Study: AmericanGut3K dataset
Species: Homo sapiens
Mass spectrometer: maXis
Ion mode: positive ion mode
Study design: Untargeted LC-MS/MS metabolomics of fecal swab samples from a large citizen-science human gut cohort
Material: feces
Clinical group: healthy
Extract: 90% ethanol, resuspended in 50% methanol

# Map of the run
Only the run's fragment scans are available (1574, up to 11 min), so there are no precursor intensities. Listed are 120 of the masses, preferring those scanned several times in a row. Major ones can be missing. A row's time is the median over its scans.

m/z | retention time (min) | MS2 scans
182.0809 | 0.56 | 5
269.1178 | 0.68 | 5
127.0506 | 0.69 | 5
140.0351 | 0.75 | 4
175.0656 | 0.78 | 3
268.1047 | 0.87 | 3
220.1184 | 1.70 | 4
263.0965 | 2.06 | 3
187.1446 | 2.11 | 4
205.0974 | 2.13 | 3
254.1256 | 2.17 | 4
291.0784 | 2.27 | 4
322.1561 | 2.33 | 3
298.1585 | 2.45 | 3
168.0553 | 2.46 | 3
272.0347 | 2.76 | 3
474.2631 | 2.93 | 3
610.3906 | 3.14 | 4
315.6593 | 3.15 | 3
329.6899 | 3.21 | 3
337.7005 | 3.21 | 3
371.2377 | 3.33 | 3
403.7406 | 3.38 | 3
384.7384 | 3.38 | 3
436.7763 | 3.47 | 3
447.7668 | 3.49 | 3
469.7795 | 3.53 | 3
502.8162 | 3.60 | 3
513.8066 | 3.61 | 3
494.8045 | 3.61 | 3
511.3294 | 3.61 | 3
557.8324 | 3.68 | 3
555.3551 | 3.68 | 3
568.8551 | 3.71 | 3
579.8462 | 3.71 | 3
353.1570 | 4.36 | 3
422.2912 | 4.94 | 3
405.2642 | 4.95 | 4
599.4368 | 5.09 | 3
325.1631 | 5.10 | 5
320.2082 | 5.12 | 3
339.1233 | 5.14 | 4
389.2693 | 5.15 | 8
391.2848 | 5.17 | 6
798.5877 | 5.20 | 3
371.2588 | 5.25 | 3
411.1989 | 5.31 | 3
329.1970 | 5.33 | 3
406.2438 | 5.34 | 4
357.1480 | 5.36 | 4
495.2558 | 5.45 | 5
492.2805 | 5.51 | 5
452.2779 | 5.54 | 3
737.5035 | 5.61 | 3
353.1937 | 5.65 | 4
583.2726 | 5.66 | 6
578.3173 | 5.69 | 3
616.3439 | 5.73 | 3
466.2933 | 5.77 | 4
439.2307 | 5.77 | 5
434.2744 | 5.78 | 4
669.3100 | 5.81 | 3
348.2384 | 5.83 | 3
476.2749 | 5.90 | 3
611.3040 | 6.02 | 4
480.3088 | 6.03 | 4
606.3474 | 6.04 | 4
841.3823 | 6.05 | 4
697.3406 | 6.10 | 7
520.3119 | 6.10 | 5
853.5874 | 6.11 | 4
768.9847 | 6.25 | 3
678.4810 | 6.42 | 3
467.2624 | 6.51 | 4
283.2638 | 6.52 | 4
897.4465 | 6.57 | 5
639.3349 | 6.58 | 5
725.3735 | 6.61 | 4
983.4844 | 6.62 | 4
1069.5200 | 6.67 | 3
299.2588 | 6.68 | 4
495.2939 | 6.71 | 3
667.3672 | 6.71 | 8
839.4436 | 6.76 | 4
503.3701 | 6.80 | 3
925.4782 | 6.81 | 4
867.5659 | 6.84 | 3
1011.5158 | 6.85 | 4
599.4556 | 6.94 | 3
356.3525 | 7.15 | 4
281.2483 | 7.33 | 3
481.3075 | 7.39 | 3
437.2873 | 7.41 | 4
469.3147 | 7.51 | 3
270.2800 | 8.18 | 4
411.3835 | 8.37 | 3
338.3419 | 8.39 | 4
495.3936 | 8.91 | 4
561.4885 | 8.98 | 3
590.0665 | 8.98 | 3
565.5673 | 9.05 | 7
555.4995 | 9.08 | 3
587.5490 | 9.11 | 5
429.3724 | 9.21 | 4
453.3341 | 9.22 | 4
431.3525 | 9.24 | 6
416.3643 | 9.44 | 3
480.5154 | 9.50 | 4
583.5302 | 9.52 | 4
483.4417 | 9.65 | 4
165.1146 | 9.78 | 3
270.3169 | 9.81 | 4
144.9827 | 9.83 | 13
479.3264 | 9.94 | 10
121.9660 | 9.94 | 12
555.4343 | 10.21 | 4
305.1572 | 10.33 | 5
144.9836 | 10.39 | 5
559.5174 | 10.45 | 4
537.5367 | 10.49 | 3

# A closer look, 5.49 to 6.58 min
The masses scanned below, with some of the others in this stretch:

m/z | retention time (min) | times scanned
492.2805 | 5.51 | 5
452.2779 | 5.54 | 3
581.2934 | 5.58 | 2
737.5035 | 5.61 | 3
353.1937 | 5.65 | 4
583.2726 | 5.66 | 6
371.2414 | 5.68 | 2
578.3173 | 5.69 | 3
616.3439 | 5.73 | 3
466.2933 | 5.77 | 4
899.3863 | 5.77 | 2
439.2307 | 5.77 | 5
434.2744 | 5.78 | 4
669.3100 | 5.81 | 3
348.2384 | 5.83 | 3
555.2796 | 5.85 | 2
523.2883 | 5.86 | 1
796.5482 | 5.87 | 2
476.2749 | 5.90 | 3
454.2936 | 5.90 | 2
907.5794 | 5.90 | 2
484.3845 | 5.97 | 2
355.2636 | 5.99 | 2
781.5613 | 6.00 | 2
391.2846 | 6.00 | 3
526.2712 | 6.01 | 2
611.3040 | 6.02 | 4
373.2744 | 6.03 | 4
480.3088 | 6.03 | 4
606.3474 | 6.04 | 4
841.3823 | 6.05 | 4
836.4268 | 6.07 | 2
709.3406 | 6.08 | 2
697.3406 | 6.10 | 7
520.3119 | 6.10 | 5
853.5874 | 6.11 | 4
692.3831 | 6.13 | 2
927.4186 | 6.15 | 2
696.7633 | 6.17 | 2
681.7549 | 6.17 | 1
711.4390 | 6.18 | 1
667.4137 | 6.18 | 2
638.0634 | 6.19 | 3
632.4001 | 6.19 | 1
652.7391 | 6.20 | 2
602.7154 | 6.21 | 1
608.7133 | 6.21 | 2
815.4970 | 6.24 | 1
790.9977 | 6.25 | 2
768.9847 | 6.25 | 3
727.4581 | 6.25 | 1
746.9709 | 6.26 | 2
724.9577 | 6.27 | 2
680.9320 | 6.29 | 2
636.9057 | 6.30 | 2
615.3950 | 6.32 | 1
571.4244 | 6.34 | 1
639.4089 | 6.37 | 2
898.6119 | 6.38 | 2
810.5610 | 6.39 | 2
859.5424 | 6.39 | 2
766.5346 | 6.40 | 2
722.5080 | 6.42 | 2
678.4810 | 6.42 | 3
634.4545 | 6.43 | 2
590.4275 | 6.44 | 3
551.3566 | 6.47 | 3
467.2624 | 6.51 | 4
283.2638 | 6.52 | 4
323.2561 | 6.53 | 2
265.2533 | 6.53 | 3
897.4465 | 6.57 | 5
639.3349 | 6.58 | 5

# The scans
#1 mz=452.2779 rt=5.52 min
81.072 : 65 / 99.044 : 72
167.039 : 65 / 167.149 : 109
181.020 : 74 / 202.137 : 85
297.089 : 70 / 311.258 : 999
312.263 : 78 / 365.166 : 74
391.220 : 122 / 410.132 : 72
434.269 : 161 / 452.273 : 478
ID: [M+H]+ of LPE 16:1, C21H42NO7P (rule-based lipid annotation).
Peak formulas, by exact mass:
  452.273 = precursor
  311.258 = C19H35O3+
  99.044 = C5H7O2+

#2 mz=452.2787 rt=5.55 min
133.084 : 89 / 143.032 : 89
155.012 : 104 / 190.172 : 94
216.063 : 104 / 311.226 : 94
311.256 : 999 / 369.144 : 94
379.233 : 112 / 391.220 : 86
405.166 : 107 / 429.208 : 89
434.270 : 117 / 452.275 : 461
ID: [M+H]+ of LPE 16:1, C21H42NO7P (rule-based lipid annotation).
Peak formulas, by exact mass:
  452.275 = precursor
  311.256 = C19H35O3+
  216.063 = C5H15NO6P+

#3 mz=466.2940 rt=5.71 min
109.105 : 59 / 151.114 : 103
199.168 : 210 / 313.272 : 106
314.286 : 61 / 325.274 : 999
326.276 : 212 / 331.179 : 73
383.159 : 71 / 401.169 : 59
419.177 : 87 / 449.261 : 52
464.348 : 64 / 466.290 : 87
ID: Fragments are those of a lysophosphatidylethanolamine. Mass fits LPE 17:1, C22H44NO7P, as [M+H]+.
Peak formulas, by exact mass:
  466.290 = precursor
  325.274 = C20H37O3+
  313.272 = C19H37O3+
  199.168 = C12H23O2+

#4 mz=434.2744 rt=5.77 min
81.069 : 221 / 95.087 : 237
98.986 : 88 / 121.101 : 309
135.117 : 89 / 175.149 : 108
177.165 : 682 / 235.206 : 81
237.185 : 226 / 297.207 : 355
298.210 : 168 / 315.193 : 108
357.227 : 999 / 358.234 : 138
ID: Likely formula C21H36O8 ([M+NH4]+, ion C21H40NO8+). Likely class: Carboxylic acids and derivatives.
Candidates for C21H36O8 [M+NH4]+, with the chance of each:
  0.07 [7-acetyloxy-4,4-bis(3-acetyloxypropyl)heptyl] acetate, CC(=O)OCCCC(CCCOC(C)=O)(CCCOC(C)=O)CCCOC(C)=O
  0.05 [(2S,3S,4R)-2,3,4-triacetyloxytridecyl] acetate, CCCCCCCCCC(OC(C)=O)C(OC(C)=O)C(COC(C)=O)OC(C)=O
  0.88 something else
Peak formulas, by exact mass:
  357.227 = C19H33O6+ (loss of C2H7NO2)
  315.193 = C20H27O3+
  297.207 = C17H29O4+
  237.185 = C15H25O2+
  235.206 = C16H27O+
  175.149 = C13H19+
  135.117 = C10H15+
  121.101 = C9H13+
  81.069 = C6H9+

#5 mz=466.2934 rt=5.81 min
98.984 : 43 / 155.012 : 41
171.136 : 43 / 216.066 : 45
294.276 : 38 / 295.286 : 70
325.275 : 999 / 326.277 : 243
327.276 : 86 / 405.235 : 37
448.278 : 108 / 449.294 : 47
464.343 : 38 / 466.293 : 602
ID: Fragments are those of a lysophosphatidylethanolamine. Mass fits LPE 17:1, C22H44NO7P, as [M+H]+.
Peak formulas, by exact mass:
  466.293 = precursor
  325.275 = C20H37O3+
  98.984 = H4O4P+

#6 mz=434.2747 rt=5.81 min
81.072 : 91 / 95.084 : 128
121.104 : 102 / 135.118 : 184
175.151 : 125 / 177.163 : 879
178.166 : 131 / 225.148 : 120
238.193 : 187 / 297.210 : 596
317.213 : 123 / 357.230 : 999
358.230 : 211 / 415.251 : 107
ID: Ion formula C21H40NO8+; adduct and structure open. This scan alone may not settle the call.

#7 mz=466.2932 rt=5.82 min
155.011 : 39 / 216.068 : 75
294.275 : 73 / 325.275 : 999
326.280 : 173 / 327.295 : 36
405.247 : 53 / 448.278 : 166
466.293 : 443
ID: Lipid: LPE 17:1 (C22H44NO7P, [M+H]+).
Peak formulas, by exact mass:
  466.293 = precursor
  325.275 = C20H37O3+

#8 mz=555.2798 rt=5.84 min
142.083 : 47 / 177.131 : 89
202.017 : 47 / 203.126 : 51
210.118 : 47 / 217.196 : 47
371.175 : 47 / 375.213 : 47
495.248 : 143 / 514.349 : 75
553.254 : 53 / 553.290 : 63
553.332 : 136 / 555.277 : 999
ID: Tentative composition C26H44NaO11+. This scan alone may not settle the call.

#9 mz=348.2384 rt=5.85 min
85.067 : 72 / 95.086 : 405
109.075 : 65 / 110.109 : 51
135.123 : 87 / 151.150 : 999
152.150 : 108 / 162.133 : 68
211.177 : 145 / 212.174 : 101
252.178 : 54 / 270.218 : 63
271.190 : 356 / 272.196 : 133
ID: Tentative composition C17H34NO6+. This scan alone may not settle the call. Some main peaks are unassigned, so the spectrum may be mixed.

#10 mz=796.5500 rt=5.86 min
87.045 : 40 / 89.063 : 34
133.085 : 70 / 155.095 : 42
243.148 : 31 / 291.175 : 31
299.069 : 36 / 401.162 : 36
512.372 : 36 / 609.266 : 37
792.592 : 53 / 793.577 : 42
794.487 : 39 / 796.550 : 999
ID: Tentative composition C42H80NNaO9P+. This ion alone may not settle the call.

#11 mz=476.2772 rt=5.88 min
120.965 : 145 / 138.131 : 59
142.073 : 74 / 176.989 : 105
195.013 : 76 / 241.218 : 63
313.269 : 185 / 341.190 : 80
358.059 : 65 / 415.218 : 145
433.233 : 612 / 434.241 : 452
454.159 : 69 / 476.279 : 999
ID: Unassigned.

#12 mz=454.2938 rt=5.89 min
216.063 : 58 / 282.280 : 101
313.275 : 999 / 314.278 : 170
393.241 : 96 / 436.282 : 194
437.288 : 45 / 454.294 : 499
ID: lysophosphatidylethanolamine; LPE 16:0; C21H44NO7P; [M+H]+. Branching and the place of the chain on the backbone are not determined.
Peak formulas, by exact mass:
  454.294 = precursor
  436.282 = C21H43NO6P+ (loss of H2O)
  393.241 = C19H38O6P+ (loss of C2H7NO)
  313.275 = C19H37O3+
  282.280 = C18H36NO+
  216.063 = C5H15NO6P+

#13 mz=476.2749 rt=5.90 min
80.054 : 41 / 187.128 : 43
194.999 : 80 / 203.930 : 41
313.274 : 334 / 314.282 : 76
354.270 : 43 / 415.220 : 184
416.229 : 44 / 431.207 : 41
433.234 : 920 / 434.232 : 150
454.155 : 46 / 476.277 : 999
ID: Comes out with scan 12, and the two masses fit one molecule, C21H44NO7P, as [M+H]+ there and [M+Na]+ here. A weak lead: LPE 16:0, C21H44NO7P, [M+Na]+.
Peak formulas, by exact mass:
  476.277 = precursor
  433.234 = C19H39NaO7P+ (loss of C2H5N)
  415.220 = C19H37NaO6P+ (loss of C2H7NO)
  313.274 = C19H37O3+

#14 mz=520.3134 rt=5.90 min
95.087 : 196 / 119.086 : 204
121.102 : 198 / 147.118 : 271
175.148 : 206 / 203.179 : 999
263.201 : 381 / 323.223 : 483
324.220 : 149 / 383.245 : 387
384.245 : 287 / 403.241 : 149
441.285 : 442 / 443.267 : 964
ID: Tentative composition C25H46NO10+. This scan alone may not settle the call.
Peak formulas, by exact mass:
  441.285 = C24H41O7+ (loss of CH5NO3)
  383.245 = C24H33NO3+•
  263.201 = C17H27O2+
  203.179 = C15H23+
  175.148 = C13H19+
  121.102 = C9H13+
  119.086 = C9H11+

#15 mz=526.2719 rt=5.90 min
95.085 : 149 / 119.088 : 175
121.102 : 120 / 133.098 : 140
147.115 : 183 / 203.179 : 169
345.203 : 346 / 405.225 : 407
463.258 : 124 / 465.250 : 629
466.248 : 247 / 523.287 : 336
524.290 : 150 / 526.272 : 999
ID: Precursor loses C2H4O2 to 466.248. Fragments with one fitting formula: 121.102 C9H13+, 95.085 C7H11+.

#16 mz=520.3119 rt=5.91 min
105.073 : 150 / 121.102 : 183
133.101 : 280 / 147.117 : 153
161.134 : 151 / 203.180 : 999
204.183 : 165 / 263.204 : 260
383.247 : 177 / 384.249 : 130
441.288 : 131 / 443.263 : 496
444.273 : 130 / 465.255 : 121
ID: Tentative composition C25H46NO10+.
Peak formulas, by exact mass:
  444.273 = C23H40O8+•
  443.263 = C23H39O8+ (loss of C2H7NO2)
  384.249 = C21H36O6+•
  383.247 = C24H33NO3+•
  203.180 = C15H23+
  147.117 = C11H15+

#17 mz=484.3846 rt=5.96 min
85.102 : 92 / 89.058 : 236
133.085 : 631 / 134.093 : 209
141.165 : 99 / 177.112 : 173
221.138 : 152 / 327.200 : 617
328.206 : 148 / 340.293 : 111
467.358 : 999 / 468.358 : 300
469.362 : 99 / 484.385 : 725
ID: Tentatively CCCCCCCCCCOCCOCCOCCOCCOCCOCCOCCO or a related isomer (C24H50O8, [M+NH4]+). Likely class: Organooxygen compounds.
Peak formulas, by exact mass:
  484.385 = precursor
  467.358 = C24H51O8+ (loss of NH3)
  327.200 = C14H31O8+
  221.138 = C10H21O5+

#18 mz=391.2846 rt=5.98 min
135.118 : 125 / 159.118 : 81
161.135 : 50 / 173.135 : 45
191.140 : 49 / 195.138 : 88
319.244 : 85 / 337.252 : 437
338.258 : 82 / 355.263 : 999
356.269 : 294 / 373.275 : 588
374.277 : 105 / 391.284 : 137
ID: Level 3: C24H38O4 | [M+H]+ | 3a,7k-chenodeoxy-cholic-acid or isomer | CC(CCC(=O)O)C1CCC2C3C(=O)CC4CC(O)CCC4(C)C3CCC12C. Belongs to Steroids and steroid derivatives.
Peak formulas, by exact mass:
  391.284 = precursor
  373.275 = C24H37O3+ (loss of H2O)
  355.263 = C24H35O2+ (loss of 2 H2O)
  337.252 = C24H33O+ (loss of 3 H2O)

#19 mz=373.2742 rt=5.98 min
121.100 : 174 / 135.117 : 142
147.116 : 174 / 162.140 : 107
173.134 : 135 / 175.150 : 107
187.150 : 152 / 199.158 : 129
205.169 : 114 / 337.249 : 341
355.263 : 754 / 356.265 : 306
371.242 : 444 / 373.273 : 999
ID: Elutes with scan 18, and together they fit one molecule, C24H38O4, as [M+H]+ there and [M+H-H2O]+ here. That would make the ion C24H37O3+.

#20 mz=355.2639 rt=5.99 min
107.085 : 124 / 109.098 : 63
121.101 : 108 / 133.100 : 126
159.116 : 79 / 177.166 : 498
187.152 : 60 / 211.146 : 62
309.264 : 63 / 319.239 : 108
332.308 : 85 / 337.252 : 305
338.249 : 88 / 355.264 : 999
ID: Appears at about the same time as scan 18, and together they fit one molecule, C24H38O4, as [M+H]+ there and [M+H-2H2O]+ here. The ion is then C24H35O2+.

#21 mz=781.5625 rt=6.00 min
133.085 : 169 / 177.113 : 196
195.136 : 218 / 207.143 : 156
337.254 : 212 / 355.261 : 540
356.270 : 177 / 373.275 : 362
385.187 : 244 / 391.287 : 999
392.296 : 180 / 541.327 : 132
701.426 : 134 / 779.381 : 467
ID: Comes out with scan 18, and together they fit one molecule, C24H38O4, as [M+H]+ there and [2M+H]+ here. So this ion is probably C48H77O8+.

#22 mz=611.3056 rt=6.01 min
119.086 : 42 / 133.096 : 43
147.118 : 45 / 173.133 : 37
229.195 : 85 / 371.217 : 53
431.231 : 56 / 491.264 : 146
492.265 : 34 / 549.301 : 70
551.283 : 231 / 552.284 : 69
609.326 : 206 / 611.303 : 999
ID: Tentative composition C29H48NaO12+. This scan alone may not settle the call.
Peak formulas, by exact mass:
  611.303 = precursor
  549.301 = C28H46NaO9+ (loss of CH2O3)
  371.217 = C21H32NaO4+
  229.195 = C17H25+
  173.133 = C13H17+
  119.086 = C9H11+

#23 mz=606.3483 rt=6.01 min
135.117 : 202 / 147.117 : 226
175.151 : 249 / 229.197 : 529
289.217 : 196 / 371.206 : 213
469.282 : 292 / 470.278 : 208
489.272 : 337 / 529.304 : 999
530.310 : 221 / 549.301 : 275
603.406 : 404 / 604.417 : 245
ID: Tentative composition C29H52NO12+. This scan alone may not settle the call.

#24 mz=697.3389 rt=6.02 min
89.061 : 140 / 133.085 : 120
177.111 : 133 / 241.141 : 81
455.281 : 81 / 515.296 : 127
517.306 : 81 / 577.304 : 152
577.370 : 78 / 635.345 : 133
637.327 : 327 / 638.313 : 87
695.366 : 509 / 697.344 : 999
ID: Tentative composition C33H54NaO14+. This scan alone may not settle the call.

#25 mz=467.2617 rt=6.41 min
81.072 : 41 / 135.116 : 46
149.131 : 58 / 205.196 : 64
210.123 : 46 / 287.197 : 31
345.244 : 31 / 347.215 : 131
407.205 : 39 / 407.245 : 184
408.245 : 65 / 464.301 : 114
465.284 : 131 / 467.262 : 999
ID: Tentative composition C23H40NaO8+. This scan alone may not settle the call.

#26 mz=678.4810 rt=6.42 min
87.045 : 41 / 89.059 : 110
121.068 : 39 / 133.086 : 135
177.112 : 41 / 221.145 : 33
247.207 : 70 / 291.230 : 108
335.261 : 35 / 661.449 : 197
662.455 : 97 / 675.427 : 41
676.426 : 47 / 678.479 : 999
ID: Tentative composition C35H68NO11+.
Candidates for C35H64O11 [M+NH4]+, with the chance of each:
  0.50 CCCCCCCCCc1ccc(OCCOCCOCCOCCOCCOCCOCCOCCOCCOCCO)cc1
  0.50 something else
Peak formulas, by exact mass:
  678.479 = precursor
  661.449 = C35H65O11+ (loss of NH3)
  335.261 = C24H33N+•
  291.230 = C19H31O2+
  89.059 = C4H9O2+

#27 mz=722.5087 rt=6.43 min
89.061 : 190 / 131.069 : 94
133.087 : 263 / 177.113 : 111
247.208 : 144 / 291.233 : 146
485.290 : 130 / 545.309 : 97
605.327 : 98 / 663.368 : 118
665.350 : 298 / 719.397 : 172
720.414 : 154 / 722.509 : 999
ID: Tentative composition C37H72NO12+. This scan alone may not settle the call.

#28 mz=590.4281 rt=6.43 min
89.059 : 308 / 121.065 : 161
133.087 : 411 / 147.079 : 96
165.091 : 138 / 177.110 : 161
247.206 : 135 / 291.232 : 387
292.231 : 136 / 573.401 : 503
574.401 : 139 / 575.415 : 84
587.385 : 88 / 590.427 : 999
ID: Tentative composition C31H60NO9+. Likely class: Phenol ethers.
Peak formulas, by exact mass:
  590.427 = precursor
  573.401 = C31H57O9+ (loss of NH3)
  291.232 = C19H31O2+
  247.206 = C17H27O+
  165.091 = C10H13O2+
  147.079 = C10H11O+
  121.065 = C8H9O+

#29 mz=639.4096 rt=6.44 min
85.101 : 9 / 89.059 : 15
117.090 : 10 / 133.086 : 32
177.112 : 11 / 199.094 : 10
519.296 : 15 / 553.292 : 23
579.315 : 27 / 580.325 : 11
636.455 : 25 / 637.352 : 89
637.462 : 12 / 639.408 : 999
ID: Tentative composition C33H60NaO10+. This ion alone may not settle the call.

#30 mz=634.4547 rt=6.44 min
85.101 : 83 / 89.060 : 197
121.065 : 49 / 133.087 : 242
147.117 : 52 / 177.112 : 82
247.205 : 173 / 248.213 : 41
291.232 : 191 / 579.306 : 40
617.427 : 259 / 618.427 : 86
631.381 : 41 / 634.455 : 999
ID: [M+NH4]+ of C33H60O10; best candidate, uncertain: Nonoxynol-9, CCCCCCCCCc1ccc(OCCOCCOCCOCCOCCOCCOCCOCCOCCO)cc1. Likely class: Phenol ethers.
Candidates for C33H60O10 [M+NH4]+, with the chance of each:
  0.62 Nonoxynol-9, CCCCCCCCCc1ccc(OCCOCCOCCOCCOCCOCCOCCOCCOCCO)cc1
  0.07 CCCCCCC(C)(C)c1ccc(OCCOCCOCCOCCOCCOCCOCCOCCOCCO)cc1
  0.06 CCC(C)CCC(CC)c1ccc(OCCOCCOCCOCCOCCOCCOCCOCCOCCO)cc1
  0.04 CCC(C)CC(C)(CC)c1ccc(OCCOCCOCCOCCOCCOCCOCCOCCOCCO)cc1
  0.21 something else
Peak formulas, by exact mass:
  634.455 = precursor
  617.427 = C33H61O10+ (loss of NH3)
  291.232 = C19H31O2+
  248.213 = C17H28O+•
  247.205 = C17H27O+
  147.117 = C11H15+
  121.065 = C8H9O+
  89.060 = C4H9O2+
  85.101 = C6H13+

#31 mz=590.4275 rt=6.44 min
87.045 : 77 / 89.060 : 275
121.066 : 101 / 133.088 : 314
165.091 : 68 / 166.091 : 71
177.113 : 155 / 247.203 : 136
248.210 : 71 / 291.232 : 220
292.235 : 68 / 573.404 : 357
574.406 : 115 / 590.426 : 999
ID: Ion formula C31H60NO9+; adduct and structure open. This scan alone may not settle the call.

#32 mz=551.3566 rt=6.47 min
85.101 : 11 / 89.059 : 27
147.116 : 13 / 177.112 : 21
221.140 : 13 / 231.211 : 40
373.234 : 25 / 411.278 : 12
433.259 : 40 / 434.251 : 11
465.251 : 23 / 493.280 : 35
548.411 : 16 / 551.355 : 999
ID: Tentative composition C29H52NaO8+. This ion alone may not settle the call.

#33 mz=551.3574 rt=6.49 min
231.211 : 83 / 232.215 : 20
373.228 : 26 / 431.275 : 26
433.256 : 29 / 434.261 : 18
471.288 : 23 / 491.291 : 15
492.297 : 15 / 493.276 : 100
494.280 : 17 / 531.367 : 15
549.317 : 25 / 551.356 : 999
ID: Tentative composition C29H52NaO8+. This ion alone may not settle the call.
Peak formulas, by exact mass:
  551.356 = precursor
  493.276 = C25H42NaO8+ (loss of C4H10)
  434.261 = C23H39NaO6+•
  433.256 = C23H38NaO6+
  431.275 = C24H40NaO5+
  231.211 = C17H27+

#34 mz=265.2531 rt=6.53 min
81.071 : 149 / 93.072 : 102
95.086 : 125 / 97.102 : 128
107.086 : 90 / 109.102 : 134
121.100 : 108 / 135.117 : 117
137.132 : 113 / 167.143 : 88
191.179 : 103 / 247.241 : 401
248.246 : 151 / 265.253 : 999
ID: Probably FA 18:1, C18H34O2, as [M+H-H2O]+.
Peak formulas, by exact mass:
  265.253 = precursor
  247.241 = C18H31+ (loss of H2O)
  191.179 = C14H23+ (loss of C4H10O)
  167.143 = C11H19O+ (loss of C7H14)
  137.132 = C10H17+
  135.117 = C10H15+
  121.100 = C9H13+
  109.102 = C8H13+
  107.086 = C8H11+
  97.102 = C7H13+
  95.086 = C7H11+

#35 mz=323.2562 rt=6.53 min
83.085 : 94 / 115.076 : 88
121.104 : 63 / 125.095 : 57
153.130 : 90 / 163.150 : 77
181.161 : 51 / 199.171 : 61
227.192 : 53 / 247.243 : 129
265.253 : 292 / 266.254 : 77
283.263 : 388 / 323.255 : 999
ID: Tentative composition C18H36NaO3+.
Peak formulas, by exact mass:
  323.255 = precursor
  283.263 = C18H35O2+ (loss of HNaO)
  265.253 = C18H33O+
  247.243 = C18H31+
  125.095 = C8H13O+
  115.076 = C6H11O2+
  83.085 = C6H11+

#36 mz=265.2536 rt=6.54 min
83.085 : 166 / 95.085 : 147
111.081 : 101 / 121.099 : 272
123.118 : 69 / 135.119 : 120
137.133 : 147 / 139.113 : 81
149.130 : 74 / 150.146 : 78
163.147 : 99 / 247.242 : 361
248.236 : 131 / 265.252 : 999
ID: A weak lead: FA 18:1, C18H34O2, [M+H-H2O]+.

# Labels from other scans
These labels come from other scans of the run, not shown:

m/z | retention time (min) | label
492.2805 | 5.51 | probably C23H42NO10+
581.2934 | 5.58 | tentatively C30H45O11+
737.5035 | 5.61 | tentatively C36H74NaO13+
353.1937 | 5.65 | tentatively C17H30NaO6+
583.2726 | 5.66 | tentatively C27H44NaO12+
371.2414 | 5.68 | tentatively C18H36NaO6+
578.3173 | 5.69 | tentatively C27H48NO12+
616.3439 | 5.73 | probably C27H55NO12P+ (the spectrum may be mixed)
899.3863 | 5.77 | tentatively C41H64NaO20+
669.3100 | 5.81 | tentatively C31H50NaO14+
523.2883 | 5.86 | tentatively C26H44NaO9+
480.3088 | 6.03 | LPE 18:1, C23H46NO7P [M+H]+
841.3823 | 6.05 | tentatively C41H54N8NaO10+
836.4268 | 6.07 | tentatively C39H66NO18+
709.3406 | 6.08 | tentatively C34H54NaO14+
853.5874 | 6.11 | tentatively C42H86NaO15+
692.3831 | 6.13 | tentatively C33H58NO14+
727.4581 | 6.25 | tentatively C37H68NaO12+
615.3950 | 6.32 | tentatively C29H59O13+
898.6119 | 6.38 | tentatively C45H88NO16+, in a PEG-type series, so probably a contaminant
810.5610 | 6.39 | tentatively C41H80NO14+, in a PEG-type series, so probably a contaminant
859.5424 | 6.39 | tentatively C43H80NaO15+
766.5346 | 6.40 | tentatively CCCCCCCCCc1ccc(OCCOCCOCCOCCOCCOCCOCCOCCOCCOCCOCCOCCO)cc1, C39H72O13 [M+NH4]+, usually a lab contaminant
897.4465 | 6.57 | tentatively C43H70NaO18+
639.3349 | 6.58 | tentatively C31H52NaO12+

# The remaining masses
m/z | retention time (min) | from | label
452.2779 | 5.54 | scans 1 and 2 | LPE 16:1, C21H42NO7P [M+H]+
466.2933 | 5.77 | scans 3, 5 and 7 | LPE 17:1, C22H44NO7P [M+H]+
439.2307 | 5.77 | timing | probably [M+Na]+ of the molecule that gives 434.2744 (C21H36O8)
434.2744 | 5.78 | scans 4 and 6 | probably C21H36O8 [M+NH4]+
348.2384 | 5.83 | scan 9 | tentatively C17H34NO6+ (the spectrum may be mixed)
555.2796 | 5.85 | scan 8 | tentatively C26H44NaO11+
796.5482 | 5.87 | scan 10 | tentatively C42H80NNaO9P+
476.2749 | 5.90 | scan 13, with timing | probably [M+Na]+ of the molecule that gives 454.2936 (LPE 16:0)
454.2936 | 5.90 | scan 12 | LPE 16:0, C21H44NO7P [M+H]+
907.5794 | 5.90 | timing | probably [2M+H]+ of the molecule that gives 454.2936 (LPE 16:0)
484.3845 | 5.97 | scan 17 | tentatively CCCCCCCCCCOCCOCCOCCOCCOCCOCCOCCO or an isomer, C24H50O8 [M+NH4]+, usually a lab contaminant
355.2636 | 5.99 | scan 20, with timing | probably [M+H-2H2O]+ of the molecule that gives 391.2846 (tentatively 3a,7k-chenodeoxy-cholic-acid or an isomer)
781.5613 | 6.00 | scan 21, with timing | probably [2M+H]+ of the molecule that gives 391.2846 (tentatively 3a,7k-chenodeoxy-cholic-acid or an isomer)
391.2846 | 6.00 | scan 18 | tentatively 3a,7k-chenodeoxy-cholic-acid or an isomer, C24H38O4 [M+H]+
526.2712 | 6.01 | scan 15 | not assigned
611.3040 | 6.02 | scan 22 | tentatively C29H48NaO12+
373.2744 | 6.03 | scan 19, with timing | probably [M+H-H2O]+ of the molecule that gives 391.2846 (tentatively 3a,7k-chenodeoxy-cholic-acid or an isomer)
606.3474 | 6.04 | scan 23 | tentatively C29H52NO12+
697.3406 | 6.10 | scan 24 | tentatively C33H54NaO14+
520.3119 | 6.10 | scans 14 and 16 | tentatively C25H46NO10+
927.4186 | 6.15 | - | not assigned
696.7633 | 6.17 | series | likely a PEG-type polymer or detergent, one of a series with steps of C2H4O
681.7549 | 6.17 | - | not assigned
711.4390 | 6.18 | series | likely a PEG-type polymer or detergent, one of a series with steps of C2H4O
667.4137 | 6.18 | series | likely a PEG-type polymer or detergent, one of a series with steps of C2H4O
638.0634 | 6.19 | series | likely a PEG-type polymer or detergent, one of a series with steps of C2H4O
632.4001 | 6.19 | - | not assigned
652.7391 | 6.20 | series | likely a PEG-type polymer or detergent, one of a series with steps of C2H4O
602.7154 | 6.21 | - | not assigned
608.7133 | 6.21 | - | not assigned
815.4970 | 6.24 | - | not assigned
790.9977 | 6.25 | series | likely a PEG-type polymer or detergent, one of a series with steps of C2H4O
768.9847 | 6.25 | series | likely a PEG-type polymer or detergent, one of a series with steps of C2H4O
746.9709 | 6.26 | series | likely a PEG-type polymer or detergent, one of a series with steps of C2H4O
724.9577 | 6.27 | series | likely a PEG-type polymer or detergent, one of a series with steps of C2H4O
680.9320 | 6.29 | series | likely a PEG-type polymer or detergent, one of a series with steps of C2H4O
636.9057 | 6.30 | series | likely a PEG-type polymer or detergent, one of a series with steps of C2H4O
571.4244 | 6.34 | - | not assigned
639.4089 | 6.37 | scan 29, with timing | probably [M+Na]+ of the molecule that gives 634.4545 (tentatively Nonoxynol-9), usually a lab contaminant
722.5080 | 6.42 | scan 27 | tentatively C37H72NO12+, in a PEG-type series, so probably a contaminant
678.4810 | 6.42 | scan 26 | tentatively C35H68NO11+, in a PEG-type series, so probably a contaminant
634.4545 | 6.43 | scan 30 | tentatively Nonoxynol-9, C33H60O10 [M+NH4]+, usually a lab contaminant
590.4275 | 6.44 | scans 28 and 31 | tentatively C31H60NO9+, in a PEG-type series, so probably a contaminant
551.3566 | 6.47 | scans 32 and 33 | tentatively C29H52NaO8+
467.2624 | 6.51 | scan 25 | tentatively C23H40NaO8+
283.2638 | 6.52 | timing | probably [M+H]+ of the molecule that gives 265.2533 (likely FA 18:1)
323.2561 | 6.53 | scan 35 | tentatively C18H36NaO3+
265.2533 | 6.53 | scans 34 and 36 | likely FA 18:1, C18H34O2 [M+H-H2O]+

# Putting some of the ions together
- At 5.78 min, 2 masses probably come from one molecule, C21H36O8: 434.2744 [M+NH4]+ and 439.2307 [M+Na]+.
- At 5.90 min, 3 masses probably come from one molecule, LPE 16:0 (C21H44NO7P): 454.2936 [M+H]+, 476.2749 [M+Na]+ and 907.5794 [2M+H]+.
- At 6.00 min, 4 masses probably come from one molecule, tentatively 3a,7k-chenodeoxy-cholic-acid or an isomer (C24H38O4): 391.2846 [M+H]+, 373.2744 [M+H-H2O]+, 355.2636 [M+H-2H2O]+ and 781.5613 [2M+H]+.
- At 6.43 min, 2 masses probably come from one molecule, tentatively Nonoxynol-9 (C33H60O10), usually a lab contaminant: 634.4545 [M+NH4]+ and 639.4089 [M+Na]+.
- At 6.53 min, 2 masses probably come from one molecule, likely FA 18:1 (C18H34O2): 265.2533 [M+H-H2O]+ and 283.2638 [M+H]+.